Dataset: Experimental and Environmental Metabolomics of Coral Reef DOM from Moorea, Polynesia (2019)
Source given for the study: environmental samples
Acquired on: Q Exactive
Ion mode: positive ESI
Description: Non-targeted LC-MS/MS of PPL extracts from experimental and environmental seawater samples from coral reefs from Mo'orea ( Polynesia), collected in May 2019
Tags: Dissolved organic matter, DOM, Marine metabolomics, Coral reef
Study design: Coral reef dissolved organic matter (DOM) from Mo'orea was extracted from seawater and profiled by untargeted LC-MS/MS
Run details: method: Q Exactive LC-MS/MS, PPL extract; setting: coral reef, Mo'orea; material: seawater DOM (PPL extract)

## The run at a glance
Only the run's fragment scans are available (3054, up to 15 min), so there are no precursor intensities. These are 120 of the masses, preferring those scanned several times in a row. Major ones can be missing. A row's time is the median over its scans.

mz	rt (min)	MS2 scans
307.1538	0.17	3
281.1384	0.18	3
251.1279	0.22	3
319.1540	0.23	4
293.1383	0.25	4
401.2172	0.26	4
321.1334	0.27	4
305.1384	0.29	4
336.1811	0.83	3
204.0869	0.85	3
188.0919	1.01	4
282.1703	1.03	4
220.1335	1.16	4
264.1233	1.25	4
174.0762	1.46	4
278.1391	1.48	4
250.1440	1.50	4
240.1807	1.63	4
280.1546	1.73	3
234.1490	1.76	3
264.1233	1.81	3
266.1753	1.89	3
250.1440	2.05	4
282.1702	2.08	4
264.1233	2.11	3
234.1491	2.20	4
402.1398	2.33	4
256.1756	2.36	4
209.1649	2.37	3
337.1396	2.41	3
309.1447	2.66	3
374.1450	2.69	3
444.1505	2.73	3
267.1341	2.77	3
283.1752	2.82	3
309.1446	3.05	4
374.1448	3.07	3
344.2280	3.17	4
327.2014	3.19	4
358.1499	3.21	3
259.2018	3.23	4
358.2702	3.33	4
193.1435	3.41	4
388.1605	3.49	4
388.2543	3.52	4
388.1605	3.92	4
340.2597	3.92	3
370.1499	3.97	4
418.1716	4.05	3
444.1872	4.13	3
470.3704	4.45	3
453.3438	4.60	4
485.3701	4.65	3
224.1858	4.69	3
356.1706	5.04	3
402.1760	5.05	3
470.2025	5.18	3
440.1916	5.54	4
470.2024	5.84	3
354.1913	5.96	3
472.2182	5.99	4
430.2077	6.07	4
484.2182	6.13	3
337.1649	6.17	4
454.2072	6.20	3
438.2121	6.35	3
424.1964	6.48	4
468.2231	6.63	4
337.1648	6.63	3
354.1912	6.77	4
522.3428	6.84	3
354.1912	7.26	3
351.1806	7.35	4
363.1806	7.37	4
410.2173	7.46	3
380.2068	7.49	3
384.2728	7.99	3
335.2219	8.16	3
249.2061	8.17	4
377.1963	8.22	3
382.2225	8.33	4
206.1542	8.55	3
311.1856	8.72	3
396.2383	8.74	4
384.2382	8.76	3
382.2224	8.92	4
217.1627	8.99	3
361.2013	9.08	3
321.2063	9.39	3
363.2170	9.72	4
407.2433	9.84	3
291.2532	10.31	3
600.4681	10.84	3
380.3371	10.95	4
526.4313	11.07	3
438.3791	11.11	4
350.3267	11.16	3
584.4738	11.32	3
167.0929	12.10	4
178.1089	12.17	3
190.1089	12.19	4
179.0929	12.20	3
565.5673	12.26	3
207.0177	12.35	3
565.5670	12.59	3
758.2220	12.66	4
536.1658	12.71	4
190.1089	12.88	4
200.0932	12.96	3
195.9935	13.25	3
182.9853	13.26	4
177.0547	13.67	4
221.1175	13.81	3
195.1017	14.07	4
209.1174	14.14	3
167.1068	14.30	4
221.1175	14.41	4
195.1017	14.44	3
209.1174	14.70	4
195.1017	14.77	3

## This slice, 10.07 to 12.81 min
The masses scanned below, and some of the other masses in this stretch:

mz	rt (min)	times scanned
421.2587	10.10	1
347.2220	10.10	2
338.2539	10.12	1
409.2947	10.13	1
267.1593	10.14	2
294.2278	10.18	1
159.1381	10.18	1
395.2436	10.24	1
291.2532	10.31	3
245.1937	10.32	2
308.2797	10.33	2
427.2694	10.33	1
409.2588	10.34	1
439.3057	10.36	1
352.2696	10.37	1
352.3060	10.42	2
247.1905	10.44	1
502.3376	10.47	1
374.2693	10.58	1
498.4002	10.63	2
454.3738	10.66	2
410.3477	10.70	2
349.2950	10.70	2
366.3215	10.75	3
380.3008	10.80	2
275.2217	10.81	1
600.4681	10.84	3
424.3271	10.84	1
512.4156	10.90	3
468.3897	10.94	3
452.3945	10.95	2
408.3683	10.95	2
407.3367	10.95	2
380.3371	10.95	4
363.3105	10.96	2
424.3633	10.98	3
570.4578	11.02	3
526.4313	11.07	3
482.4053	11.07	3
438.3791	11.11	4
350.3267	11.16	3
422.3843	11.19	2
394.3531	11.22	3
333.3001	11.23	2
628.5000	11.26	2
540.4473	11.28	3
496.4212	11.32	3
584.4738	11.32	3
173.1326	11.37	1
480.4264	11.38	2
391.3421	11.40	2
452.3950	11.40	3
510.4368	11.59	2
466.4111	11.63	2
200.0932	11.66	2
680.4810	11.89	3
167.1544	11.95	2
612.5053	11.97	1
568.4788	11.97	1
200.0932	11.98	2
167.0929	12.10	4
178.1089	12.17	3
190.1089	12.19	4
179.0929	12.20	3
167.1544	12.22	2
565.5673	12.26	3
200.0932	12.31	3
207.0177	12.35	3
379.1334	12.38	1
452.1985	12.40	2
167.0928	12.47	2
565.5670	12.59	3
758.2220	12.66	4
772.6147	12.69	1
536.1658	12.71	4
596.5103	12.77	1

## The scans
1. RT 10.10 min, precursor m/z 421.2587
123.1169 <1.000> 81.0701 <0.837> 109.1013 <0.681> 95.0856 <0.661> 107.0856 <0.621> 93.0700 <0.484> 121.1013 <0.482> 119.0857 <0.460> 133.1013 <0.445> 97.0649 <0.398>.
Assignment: Ion formula C24H37O6+; adduct and structure open. Estimated probability 0.96.
Peaks:
133.1013 = C10H13+
123.1169 = C9H15+
121.1013 = C9H13+
119.0857 = C9H11+
109.1013 = C8H13+
107.0856 = C8H11+
97.0649 = C6H9O+
95.0856 = C7H11+
93.0700 = C7H9+
81.0701 = C6H9+

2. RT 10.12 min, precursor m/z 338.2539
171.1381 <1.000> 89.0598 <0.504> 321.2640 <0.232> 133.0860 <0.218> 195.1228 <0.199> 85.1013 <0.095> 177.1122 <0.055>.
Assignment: C16H36NO6+; most likely C16H32O6 as [M+NH4]+. No structure assigned. Estimated probability 0.92.
Peaks:
195.1228 = C8H19O5+
177.1122 = C8H17O4+
171.1381 = C10H19O2+
133.0860 = C6H13O3+
89.0598 = C4H9O2+
85.1013 = C6H13+

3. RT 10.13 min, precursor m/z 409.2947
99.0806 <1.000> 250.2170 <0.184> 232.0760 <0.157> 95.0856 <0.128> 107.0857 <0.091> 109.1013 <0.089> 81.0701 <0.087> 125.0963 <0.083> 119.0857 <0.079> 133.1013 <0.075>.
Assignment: C24H41O5+; most likely C24H40O5 as [M+H]+. No structure assigned. Estimated probability 0.82.
Peaks:
133.1013 = C10H13+
125.0963 = C8H13O+
119.0857 = C9H11+
109.1013 = C8H13+
107.0857 = C8H11+
99.0806 = C6H11O+
95.0856 = C7H11+
81.0701 = C6H9+

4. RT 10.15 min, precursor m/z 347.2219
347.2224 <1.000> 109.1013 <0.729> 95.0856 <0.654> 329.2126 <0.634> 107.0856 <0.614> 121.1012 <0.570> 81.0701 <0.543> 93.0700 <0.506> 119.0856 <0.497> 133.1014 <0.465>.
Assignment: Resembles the [M+H]+ spectrum of Medrysone (CC(=O)C1CCC2C3CC(C)C4=CC(=O)CCC4(C)C3C(O)CC12C, m/z 345.2424); the precursor differs by +O -CH2. (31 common, 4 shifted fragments) Likely C21H30O4, observed as [M+H]+. The formula is firmer than the structure.
Peaks:
347.2224 = C21H31O4+ (precursor)
329.2126 = C21H29O3+ (loss of H2O)
133.1014 = C10H13+
121.1012 = C9H13+
119.0856 = C9H11+
109.1013 = C8H13+
107.0856 = C8H11+
95.0856 = C7H11+
93.0700 = C7H9+
81.0701 = C6H9+

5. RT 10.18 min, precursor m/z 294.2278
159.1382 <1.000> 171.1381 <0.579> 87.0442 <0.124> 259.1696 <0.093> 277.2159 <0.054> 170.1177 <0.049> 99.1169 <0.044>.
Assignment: C14H32NO5+; most likely C14H28O5 as [M+NH4]+. No structure assigned. Estimated probability 0.91.
Peaks:
159.1382 = C9H19O2+
99.1169 = C7H15+
87.0442 = C4H7O2+

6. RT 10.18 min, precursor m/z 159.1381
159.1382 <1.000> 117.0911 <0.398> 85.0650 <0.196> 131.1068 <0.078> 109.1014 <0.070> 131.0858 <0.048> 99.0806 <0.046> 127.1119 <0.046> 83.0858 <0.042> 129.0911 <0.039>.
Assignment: Ion formula C9H19O2+; adduct and structure open. Estimated probability 1.00.
Peaks:
159.1382 = C9H19O2+ (precursor)
131.1068 = C7H15O2+ (loss of C2H4)
129.0911 = C7H13O2+ (loss of C2H6)
127.1119 = C8H15O+ (loss of CH4O)
117.0911 = C6H13O2+ (loss of C3H6)
109.1014 = C8H13+
99.0806 = C6H11O+ (loss of C3H8O)
85.0650 = C5H9O+ (loss of C4H10O)
83.0858 = C6H11+ (loss of C3H8O2)

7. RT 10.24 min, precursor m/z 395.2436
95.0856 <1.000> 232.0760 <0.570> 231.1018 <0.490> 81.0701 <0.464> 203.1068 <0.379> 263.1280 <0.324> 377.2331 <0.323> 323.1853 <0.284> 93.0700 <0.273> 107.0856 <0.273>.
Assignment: Ion formula C22H35O6+; adduct and structure open. Estimated probability 0.97.
Peaks:
377.2331 = C22H33O5+ (loss of H2O)
323.1853 = C18H27O5+ (loss of C4H8O)
263.1280 = C15H19O4+
203.1068 = C13H15O2+
107.0856 = C8H11+
95.0856 = C7H11+
93.0700 = C7H9+
81.0701 = C6H9+

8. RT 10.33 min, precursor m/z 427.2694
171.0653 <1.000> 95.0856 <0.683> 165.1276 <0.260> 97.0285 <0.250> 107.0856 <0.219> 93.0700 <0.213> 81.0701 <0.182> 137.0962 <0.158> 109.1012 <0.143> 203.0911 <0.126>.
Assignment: C23H39O7+; most likely C23H38O7 as [M+H]+. No structure assigned. Estimated probability 0.87.
Peaks:
203.0911 = C9H15O5+
171.0653 = C8H11O4+
165.1276 = C11H17O+
137.0962 = C9H13O+
109.1012 = C8H13+
107.0856 = C8H11+
97.0285 = C5H5O2+
95.0856 = C7H11+
93.0700 = C7H9+
81.0701 = C6H9+

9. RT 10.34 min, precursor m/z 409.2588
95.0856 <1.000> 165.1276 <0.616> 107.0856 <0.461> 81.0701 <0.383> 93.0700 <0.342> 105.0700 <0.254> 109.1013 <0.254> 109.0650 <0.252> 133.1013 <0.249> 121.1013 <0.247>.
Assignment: Comes out with scan 8, and together they fit one molecule, C23H38O7, as [M+H]+ there and [M+H-H2O]+ here. The ion is then C23H37O6+.
Peaks:
165.1276 = C11H17O+
133.1013 = C10H13+
121.1013 = C9H13+
109.1013 = C8H13+
109.0650 = C7H9O+
107.0856 = C8H11+
105.0700 = C8H9+
95.0856 = C7H11+
93.0700 = C7H9+
81.0701 = C6H9+

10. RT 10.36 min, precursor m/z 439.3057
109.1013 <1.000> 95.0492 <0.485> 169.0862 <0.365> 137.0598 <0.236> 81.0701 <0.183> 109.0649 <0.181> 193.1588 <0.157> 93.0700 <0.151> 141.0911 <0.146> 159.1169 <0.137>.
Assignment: Ion formula C25H43O6+; adduct and structure open. Estimated probability 0.99.
Peaks:
193.1588 = C13H21O+
169.0862 = C9H13O3+
159.1169 = C12H15+
141.0911 = C8H13O2+
137.0598 = C8H9O2+
109.1013 = C8H13+
109.0649 = C7H9O+
95.0492 = C6H7O+
93.0700 = C7H9+
81.0701 = C6H9+

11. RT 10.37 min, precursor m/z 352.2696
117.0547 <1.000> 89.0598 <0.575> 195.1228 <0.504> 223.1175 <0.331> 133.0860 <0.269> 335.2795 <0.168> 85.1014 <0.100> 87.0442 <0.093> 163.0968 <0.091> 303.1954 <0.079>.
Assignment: C17H38NO6+; most likely C17H34O6 as [M+NH4]+. No structure assigned. Estimated probability 0.98.
Peaks:
223.1175 = C9H19O6+
195.1228 = C8H19O5+
163.0968 = C7H15O4+
133.0860 = C6H13O3+
117.0547 = C5H9O3+
89.0598 = C4H9O2+
87.0442 = C4H7O2+
85.1014 = C6H13+

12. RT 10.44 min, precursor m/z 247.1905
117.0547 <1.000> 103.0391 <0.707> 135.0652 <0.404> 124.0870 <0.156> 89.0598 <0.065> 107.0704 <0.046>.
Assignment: C13H27O4+; most likely C13H26O4 as [M+H]+. No structure assigned. Estimated probability 0.93.
Peaks:
135.0652 = C5H11O4+
117.0547 = C5H9O3+
107.0704 = C4H11O3+
103.0391 = C4H7O3+
89.0598 = C4H9O2+

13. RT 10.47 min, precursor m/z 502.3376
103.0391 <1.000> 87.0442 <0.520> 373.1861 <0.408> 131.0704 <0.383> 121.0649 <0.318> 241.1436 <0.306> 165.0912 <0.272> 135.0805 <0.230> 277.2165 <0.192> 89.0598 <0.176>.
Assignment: Ion formula C26H48NO8+; adduct and structure open. Estimated probability 0.99.
Peaks:
373.1861 = C18H29O8+
277.2165 = C18H29O2+
241.1436 = C13H21O4+
165.0912 = C10H13O2+
135.0805 = C9H11O+
131.0704 = C6H11O3+
121.0649 = C8H9O+
103.0391 = C4H7O3+
89.0598 = C4H9O2+
87.0442 = C4H7O2+

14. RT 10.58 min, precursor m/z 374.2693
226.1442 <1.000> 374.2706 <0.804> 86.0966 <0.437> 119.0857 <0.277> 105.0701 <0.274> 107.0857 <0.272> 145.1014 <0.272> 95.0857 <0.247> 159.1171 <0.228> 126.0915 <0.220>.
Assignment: Ion formula C23H36NO3+; adduct and structure open. Estimated probability 1.00.
Peaks:
374.2706 = C23H36NO3+ (precursor)
226.1442 = C12H20NO3+
159.1171 = C12H15+
145.1014 = C11H13+
126.0915 = C7H12NO+
119.0857 = C9H11+
107.0857 = C8H11+
105.0701 = C8H9+
95.0857 = C7H11+
86.0966 = C5H12N+

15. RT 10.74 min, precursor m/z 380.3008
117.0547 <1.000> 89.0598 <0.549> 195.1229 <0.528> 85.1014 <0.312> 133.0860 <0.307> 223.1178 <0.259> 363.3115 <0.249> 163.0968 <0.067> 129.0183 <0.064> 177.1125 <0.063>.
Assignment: C19H42NO6+; most likely C19H38O6 as [M+NH4]+. No structure assigned. Estimated probability 0.97.
Peaks:
223.1178 = C9H19O6+
195.1229 = C8H19O5+
177.1125 = C8H17O4+
163.0968 = C7H15O4+
133.0860 = C6H13O3+
129.0183 = C5H5O4+
117.0547 = C5H9O3+
89.0598 = C4H9O2+
85.1014 = C6H13+
Candidates for C19H38O6 [M+NH4]+, with the chance of each:
methyl 2-[2-[2-(2-decoxyethoxy)ethoxy]ethoxy]acetate, CCCCCCCCCCOCCOCCOCCOCC(=O)OC: 0.46
something else: 0.54

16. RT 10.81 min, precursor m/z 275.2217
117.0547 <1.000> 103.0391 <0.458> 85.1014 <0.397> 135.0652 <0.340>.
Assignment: C15H31O4+; most likely C15H30O4 as [M+H]+. No structure assigned. Estimated probability 0.99.
Peaks:
135.0652 = C5H11O4+
117.0547 = C5H9O3+
103.0391 = C4H7O3+
85.1014 = C6H13+

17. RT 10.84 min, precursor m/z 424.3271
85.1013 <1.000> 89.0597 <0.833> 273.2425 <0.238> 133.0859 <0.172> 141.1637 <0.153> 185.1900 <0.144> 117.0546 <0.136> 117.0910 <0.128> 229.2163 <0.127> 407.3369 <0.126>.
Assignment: C21H46NO7+; most likely C21H42O7 as [M+NH4]+. No structure assigned. Estimated probability 0.90.
Peaks:
273.2425 = C16H33O3+
229.2163 = C14H29O2+
185.1900 = C12H25O+
141.1637 = C10H21+
133.0859 = C6H13O3+
117.0910 = C6H13O2+
117.0546 = C5H9O3+
89.0597 = C4H9O2+
85.1013 = C6H13+
Candidates for C21H42O7 [M+NH4]+, with the chance of each:
CCCCCCCCCCCOCCOCCOCCOCCOCC(=O)O: 0.34
CCCCCCCCCCCOC(=O)COCCOCCOCCOCCO (in silico): 0.03
something else: 0.63

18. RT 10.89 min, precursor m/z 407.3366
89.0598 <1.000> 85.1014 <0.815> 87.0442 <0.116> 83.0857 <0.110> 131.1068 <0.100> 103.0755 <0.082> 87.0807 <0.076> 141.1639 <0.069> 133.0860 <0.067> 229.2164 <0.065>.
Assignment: C22H47O6+; most likely C22H46O6 as [M+H]+. No structure assigned. Estimated probability 0.99.
Peaks:
229.2164 = C14H29O2+
141.1639 = C10H21+
131.1068 = C7H15O2+
103.0755 = C5H11O2+
87.0807 = C5H11O+
87.0442 = C4H7O2+
85.1014 = C6H13+
83.0857 = C6H11+

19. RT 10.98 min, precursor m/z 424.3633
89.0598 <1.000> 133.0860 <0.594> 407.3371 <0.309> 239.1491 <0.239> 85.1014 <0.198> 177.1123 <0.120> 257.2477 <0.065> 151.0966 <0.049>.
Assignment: Appears at about the same time as scan 18, and the two masses fit one molecule, C22H46O6, as [M+H]+ there and [M+NH4]+ here. [M+NH4]+ of C22H46O6; probably Laureth-5, CCCCCCCCCCCCOCCOCCOCCOCCOCCO or a near isomer. Estimated probability 0.82.
Peaks:
407.3371 = C22H47O6+ (loss of NH3)
239.1491 = C10H23O6+
151.0966 = C6H15O4+
85.1014 = C6H13+

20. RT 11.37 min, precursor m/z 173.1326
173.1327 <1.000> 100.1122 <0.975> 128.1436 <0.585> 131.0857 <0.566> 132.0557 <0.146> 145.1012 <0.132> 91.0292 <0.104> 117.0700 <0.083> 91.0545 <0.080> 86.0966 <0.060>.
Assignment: Ion formula C13H17+; adduct and structure open.

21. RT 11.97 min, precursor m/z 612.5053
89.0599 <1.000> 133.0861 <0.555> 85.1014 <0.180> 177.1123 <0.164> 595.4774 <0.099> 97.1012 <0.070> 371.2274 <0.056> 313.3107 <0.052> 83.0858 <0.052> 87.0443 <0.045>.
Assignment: Tentatively CCCCCCCCCCCCCCCCOCCOCCOCCOCCOCCOCCOCCOCCO or a related isomer (C32H66O9, [M+NH4]+). Estimated probability 0.54.
Peaks:
595.4774 = C32H67O9+ (loss of NH3)
371.2274 = C16H35O9+
313.3107 = C20H41O2+
97.1012 = C7H13+
87.0443 = C4H7O2+
85.1014 = C6H13+
83.0858 = C6H11+

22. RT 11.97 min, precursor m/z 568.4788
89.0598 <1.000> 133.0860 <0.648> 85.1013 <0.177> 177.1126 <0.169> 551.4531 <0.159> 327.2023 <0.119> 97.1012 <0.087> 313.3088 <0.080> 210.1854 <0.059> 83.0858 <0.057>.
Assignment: Tentatively CCCCCCCCCCCCCCCCOCCOCCOCCOCCOCCOCCOCCO or a related isomer (C30H62O8, [M+NH4]+). Estimated probability 0.70.
Peaks:
551.4531 = C30H63O8+ (loss of NH3)
327.2023 = C14H31O8+
210.1854 = C13H24NO+
97.1012 = C7H13+
85.1013 = C6H13+
83.0858 = C6H11+

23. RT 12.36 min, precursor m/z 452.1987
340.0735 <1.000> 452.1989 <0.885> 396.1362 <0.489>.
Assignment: Neutral losses: C4H8 to 396.1362. Ranked ion formulas (unconfirmed): C26H31NO4P+ 0.37. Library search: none.

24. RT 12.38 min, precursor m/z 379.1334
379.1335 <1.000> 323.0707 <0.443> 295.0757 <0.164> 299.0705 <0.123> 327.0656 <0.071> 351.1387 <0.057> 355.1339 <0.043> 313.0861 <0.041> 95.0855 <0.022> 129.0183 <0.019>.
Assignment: Neutral losses: CO to 351.1387, C4H8 to 323.0707. Ranked ion formulas (unconfirmed): C26H19O3+ 0.72. If C26H19O3+: fragment formulas: 351.1387 C25H19O2+, 313.0861 C21H13O3+, 299.0705 C20H11O3+, 295.0757 C21H11O2+. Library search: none.

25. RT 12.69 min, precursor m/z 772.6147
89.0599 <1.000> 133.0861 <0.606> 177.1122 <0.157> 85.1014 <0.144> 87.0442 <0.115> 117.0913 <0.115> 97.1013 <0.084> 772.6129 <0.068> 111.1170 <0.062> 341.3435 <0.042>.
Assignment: [M+NH4]+ of C40H82O12; probably CCCCCCCCCCCCCCCCCCOCCOCCOCCOCCOCCOCCOCCOCCOCCOCCOCCO or a near isomer. Estimated probability 0.71.
Peaks:
772.6129 = C40H86NO12+ (precursor)
177.1122 = C8H17O4+
133.0861 = C6H13O3+
117.0913 = C6H13O2+
111.1170 = C8H15+
97.1013 = C7H13+
89.0599 = C4H9O2+
87.0442 = C4H7O2+
85.1014 = C6H13+

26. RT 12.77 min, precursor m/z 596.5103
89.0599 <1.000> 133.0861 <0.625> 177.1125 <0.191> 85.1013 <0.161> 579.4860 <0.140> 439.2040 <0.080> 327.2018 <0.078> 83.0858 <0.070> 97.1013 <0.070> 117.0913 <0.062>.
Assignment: Tentatively CCCCCCCCCCCCCCCCCCOCCOCCOCCOCCOCCOCCOCCO or a related isomer (C32H66O8, [M+NH4]+). Estimated probability 0.64. Class: Organooxygen compounds.
Peaks:
327.2018 = C14H31O8+
117.0913 = C6H13O2+
97.1013 = C7H13+
85.1013 = C6H13+
83.0858 = C6H11+

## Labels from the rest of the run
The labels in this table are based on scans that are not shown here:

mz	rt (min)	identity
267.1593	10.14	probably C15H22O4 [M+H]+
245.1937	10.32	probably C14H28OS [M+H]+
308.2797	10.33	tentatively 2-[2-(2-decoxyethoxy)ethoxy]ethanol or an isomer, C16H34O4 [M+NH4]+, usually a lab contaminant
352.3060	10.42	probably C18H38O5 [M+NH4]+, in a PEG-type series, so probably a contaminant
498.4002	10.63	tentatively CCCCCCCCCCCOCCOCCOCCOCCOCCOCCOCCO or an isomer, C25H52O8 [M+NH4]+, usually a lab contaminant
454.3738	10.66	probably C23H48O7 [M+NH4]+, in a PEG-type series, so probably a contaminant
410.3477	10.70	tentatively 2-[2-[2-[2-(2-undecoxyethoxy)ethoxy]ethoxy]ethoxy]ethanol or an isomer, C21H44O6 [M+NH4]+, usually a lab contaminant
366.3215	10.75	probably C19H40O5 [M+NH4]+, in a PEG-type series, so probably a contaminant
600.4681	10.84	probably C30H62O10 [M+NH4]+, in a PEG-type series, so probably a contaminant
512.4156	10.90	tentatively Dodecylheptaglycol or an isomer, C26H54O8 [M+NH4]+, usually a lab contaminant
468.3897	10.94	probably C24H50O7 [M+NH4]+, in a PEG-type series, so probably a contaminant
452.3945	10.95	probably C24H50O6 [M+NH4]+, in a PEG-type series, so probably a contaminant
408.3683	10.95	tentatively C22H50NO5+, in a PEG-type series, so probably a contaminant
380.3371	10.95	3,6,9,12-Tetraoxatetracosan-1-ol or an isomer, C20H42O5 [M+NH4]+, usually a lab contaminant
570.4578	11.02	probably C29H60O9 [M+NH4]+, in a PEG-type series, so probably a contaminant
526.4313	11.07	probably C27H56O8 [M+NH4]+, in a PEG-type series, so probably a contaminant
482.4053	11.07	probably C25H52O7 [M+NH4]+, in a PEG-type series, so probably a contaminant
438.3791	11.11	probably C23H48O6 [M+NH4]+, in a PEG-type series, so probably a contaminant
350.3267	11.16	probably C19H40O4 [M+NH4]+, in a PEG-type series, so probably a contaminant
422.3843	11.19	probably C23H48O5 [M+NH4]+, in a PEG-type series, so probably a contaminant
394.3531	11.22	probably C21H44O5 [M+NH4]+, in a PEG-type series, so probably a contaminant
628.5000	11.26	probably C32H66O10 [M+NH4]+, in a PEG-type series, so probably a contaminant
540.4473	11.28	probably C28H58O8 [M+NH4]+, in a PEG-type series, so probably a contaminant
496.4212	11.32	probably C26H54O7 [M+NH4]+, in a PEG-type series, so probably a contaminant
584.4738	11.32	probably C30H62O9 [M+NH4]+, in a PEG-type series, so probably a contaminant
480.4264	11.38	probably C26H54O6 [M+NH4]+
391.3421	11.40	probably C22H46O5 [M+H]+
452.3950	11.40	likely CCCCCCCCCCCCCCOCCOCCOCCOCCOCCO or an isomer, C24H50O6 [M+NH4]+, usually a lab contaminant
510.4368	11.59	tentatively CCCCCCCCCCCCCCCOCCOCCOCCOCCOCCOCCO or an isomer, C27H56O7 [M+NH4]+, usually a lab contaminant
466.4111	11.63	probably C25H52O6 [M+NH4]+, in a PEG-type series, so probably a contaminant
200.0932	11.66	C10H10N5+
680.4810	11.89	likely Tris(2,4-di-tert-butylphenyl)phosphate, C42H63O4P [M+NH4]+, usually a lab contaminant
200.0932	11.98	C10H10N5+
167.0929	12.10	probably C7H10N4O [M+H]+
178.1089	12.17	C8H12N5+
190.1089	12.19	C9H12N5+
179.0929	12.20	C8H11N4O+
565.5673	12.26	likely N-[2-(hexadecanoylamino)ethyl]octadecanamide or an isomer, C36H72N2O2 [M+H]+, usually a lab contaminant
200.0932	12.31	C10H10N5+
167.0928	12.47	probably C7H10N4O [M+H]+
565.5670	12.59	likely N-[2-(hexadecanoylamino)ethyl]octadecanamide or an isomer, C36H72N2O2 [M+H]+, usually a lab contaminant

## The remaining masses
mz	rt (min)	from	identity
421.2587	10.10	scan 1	C24H37O6+
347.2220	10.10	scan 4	probably C21H30O4 [M+H]+
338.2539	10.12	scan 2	probably C16H32O6 [M+NH4]+
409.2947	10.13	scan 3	probably C24H40O5 [M+H]+
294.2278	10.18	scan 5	probably C14H28O5 [M+NH4]+
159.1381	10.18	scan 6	C9H19O2+
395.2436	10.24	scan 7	C22H35O6+
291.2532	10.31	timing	probably [M+H]+ of the molecule that gives 308.2797 (tentatively 2-[2-(2-decoxyethoxy)ethoxy]ethanol or an isomer), usually a lab contaminant
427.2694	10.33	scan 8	probably C23H38O7 [M+H]+
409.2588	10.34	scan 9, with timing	probably [M+H-H2O]+ of the molecule that gives 427.2694 (C23H38O7)
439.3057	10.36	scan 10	C25H43O6+
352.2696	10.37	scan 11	probably C17H34O6 [M+NH4]+
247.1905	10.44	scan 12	probably C13H26O4 [M+H]+
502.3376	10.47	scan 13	C26H48NO8+
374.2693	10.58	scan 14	C23H36NO3+
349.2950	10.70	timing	probably [M+H]+ of the molecule that gives 366.3215 (C19H40O5), in a PEG-type series, so probably a contaminant
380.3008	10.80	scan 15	probably C19H38O6 [M+NH4]+
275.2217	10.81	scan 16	probably C15H30O4 [M+H]+
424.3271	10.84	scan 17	probably C21H42O7 [M+NH4]+
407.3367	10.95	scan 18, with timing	probably [M+H]+ of the molecule that gives 424.3633 (likely Laureth-5 or an isomer), usually a lab contaminant
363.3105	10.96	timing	probably [M+H]+ of the molecule that gives 380.3371 (3,6,9,12-Tetraoxatetracosan-1-ol or an isomer), usually a lab contaminant
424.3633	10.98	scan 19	likely Laureth-5 or an isomer, C22H46O6 [M+NH4]+, usually a lab contaminant
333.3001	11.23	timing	probably [M+H]+ of the molecule that gives 350.3267 (C19H40O4), in a PEG-type series, so probably a contaminant
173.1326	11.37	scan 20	probably C13H17+
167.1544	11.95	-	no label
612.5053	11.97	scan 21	tentatively CCCCCCCCCCCCCCCCOCCOCCOCCOCCOCCOCCOCCOCCO or an isomer, C32H66O9 [M+NH4]+, usually a lab contaminant
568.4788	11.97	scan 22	tentatively CCCCCCCCCCCCCCCCOCCOCCOCCOCCOCCOCCOCCO or an isomer, C30H62O8 [M+NH4]+, usually a lab contaminant
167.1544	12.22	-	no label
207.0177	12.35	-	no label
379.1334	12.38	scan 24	no label
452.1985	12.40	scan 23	no label
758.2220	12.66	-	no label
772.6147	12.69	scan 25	likely CCCCCCCCCCCCCCCCCCOCCOCCOCCOCCOCCOCCOCCOCCOCCOCCOCCO or an isomer, C40H82O12 [M+NH4]+, usually a lab contaminant
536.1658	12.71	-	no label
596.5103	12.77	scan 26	tentatively CCCCCCCCCCCCCCCCCCOCCOCCOCCOCCOCCOCCOCCO or an isomer, C32H66O8 [M+NH4]+, usually a lab contaminant

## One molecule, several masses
- At 10.33 min, 2 masses probably come from one molecule, tentatively 2-[2-(2-decoxyethoxy)ethoxy]ethanol or an isomer (C16H34O4), usually a lab contaminant: 308.2797 [M+NH4]+ and 291.2532 [M+H]+.
- At 10.33 min, 2 masses probably come from one molecule, C23H38O7: 427.2694 [M+H]+ and 409.2588 [M+H-H2O]+.
- At 10.75 min, 2 masses probably come from one molecule, C19H40O5, in a PEG-type series, so probably a contaminant: 366.3215 [M+NH4]+ and 349.2950 [M+H]+.
- At 10.95 min, 2 masses probably come from one molecule, 3,6,9,12-Tetraoxatetracosan-1-ol or an isomer (C20H42O5), usually a lab contaminant: 380.3371 [M+NH4]+ and 363.3105 [M+H]+.
- At 10.98 min, 2 masses probably come from one molecule, likely Laureth-5 or an isomer (C22H46O6), usually a lab contaminant: 424.3633 [M+NH4]+ and 407.3367 [M+H]+.
- At 11.16 min, 2 masses probably come from one molecule, C19H40O4, in a PEG-type series, so probably a contaminant: 350.3267 [M+NH4]+ and 333.3001 [M+H]+.